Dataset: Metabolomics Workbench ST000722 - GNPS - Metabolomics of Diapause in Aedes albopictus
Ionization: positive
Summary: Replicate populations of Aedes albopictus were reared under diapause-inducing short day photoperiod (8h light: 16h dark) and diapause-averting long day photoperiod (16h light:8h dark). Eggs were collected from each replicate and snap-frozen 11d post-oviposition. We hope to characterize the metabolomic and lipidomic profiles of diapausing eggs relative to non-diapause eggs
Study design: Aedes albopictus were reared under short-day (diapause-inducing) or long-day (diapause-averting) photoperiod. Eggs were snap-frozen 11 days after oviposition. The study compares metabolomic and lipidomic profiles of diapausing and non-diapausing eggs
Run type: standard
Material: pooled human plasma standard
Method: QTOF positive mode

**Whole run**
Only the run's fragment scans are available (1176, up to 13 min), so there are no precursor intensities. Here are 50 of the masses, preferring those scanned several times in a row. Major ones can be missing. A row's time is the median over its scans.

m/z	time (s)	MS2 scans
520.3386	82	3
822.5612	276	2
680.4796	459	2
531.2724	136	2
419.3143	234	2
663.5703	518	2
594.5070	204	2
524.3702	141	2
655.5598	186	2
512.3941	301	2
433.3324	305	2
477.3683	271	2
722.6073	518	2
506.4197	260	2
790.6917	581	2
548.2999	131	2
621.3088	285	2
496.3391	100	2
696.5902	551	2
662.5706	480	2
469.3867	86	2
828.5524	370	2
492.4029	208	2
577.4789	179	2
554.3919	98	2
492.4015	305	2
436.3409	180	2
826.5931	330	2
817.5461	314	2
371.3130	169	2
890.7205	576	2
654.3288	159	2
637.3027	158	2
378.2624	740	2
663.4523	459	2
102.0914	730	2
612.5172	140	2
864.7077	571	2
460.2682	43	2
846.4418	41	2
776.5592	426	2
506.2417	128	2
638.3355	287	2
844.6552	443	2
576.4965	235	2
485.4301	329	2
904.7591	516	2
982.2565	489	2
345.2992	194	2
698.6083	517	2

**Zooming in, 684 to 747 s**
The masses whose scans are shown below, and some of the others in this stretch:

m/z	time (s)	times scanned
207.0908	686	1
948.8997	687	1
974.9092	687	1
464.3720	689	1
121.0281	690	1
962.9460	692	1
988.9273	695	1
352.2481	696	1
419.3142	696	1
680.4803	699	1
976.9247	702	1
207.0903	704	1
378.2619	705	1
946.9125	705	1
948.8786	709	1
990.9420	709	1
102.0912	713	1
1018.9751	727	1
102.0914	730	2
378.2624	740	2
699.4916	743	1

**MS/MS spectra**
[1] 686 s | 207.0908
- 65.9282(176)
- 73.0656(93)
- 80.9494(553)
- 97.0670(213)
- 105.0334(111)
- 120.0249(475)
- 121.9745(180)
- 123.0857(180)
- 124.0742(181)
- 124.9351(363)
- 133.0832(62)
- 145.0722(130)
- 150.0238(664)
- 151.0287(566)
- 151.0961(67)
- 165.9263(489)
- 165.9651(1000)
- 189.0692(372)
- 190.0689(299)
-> Likely inorganic or metal-containing ion. This scan alone may not settle the call. (p = 0.78)

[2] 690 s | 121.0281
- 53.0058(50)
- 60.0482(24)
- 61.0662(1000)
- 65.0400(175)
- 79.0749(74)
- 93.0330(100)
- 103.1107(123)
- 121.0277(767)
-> The ion is C7H5O2+.

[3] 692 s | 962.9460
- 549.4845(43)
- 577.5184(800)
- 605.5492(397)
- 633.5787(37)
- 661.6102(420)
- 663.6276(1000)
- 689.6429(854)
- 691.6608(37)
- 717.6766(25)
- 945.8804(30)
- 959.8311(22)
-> Ion formula probably C62H124NO5+.

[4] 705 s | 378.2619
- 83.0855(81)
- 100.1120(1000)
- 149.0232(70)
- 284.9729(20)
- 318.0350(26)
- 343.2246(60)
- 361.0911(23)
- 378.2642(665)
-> C22H36NO4+; most likely C22H35NO4 as [M+H]+. No structure assigned. (p = 0.83). Likely class: Benzene and substituted derivatives.
Fragment ions: 378.2642 C22H36NO4+ (precursor) | 343.2246 C22H31O3+ | 149.0232 C8H5O3+ | 100.1120 C6H14N+ | 83.0855 C6H11+

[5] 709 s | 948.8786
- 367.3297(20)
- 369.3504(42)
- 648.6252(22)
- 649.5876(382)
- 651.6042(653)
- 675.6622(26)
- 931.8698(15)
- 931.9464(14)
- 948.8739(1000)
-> C63H114NO4+; most likely C63H110O4 as [M+NH4]+. No structure assigned. (p = 0.74).
Candidates for C63H110O4 [M+NH4]+, with the chance of each: CCCCCC=CCC=CCCCCCCCC(=O)OC(CCCCCC)CCCCCCCCCCC(=O)OC1CCC2(C)C(=CCC3C2CCC2(C)C(C(C)CCCC(C)C)CCC32)C1 (in silico) (0.19) | none of these (0.81)
Fragment ions: 948.8739 C63H114NO4+ (precursor) | 651.6042 C45H79O2+ | 649.5876 C45H77O2+ | 369.3504 C27H45+

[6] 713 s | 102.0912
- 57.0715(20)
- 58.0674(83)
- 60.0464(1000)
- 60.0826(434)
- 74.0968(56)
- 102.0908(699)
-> Ion formula probably C5H12NO+.

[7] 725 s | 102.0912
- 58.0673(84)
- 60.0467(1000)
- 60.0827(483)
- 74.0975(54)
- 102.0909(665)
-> Ion formula probably C5H12NO+.

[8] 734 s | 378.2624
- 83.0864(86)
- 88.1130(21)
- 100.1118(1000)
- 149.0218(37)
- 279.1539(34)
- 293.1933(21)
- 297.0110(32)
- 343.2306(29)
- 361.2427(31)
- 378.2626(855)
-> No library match. Tentative formulas, best first: C22H36NO4+, score 0.09. Small ions: 100.1118 C6H14N+.

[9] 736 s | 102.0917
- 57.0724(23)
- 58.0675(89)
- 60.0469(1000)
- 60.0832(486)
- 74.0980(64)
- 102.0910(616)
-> Ion formula probably C5H12NO+.

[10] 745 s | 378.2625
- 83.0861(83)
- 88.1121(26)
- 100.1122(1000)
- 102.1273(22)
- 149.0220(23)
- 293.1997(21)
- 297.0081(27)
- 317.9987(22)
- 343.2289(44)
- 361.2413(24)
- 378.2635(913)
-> C22H36NO4+; most likely C22H35NO4 as [M+H]+. No structure assigned. (p = 0.84). Likely class: Benzene and substituted derivatives.
Fragment ions: 378.2635 C22H36NO4+ (precursor) | 100.1122 C6H14N+ | 83.0861 C6H11+

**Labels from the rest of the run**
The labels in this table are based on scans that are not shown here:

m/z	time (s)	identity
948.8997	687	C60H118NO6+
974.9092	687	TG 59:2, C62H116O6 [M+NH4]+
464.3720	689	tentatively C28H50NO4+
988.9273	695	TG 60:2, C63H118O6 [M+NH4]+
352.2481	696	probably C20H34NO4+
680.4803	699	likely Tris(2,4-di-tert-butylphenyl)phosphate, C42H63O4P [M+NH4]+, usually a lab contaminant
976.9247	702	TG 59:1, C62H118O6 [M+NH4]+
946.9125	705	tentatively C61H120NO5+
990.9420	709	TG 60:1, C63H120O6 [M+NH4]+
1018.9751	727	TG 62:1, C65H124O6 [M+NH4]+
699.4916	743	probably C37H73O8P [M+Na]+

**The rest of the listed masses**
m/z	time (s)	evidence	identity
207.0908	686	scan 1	probably an inorganic or metal-containing ion
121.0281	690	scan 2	probably C7H5O2+
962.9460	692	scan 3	tentatively C62H124NO5+
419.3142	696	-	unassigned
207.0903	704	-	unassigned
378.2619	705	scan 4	probably C22H35NO4 [M+H]+
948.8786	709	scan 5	probably C63H110O4 [M+NH4]+
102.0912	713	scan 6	tentatively C5H12NO+
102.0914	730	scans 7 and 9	tentatively C5H12NO+
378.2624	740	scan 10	probably C22H35NO4 [M+H]+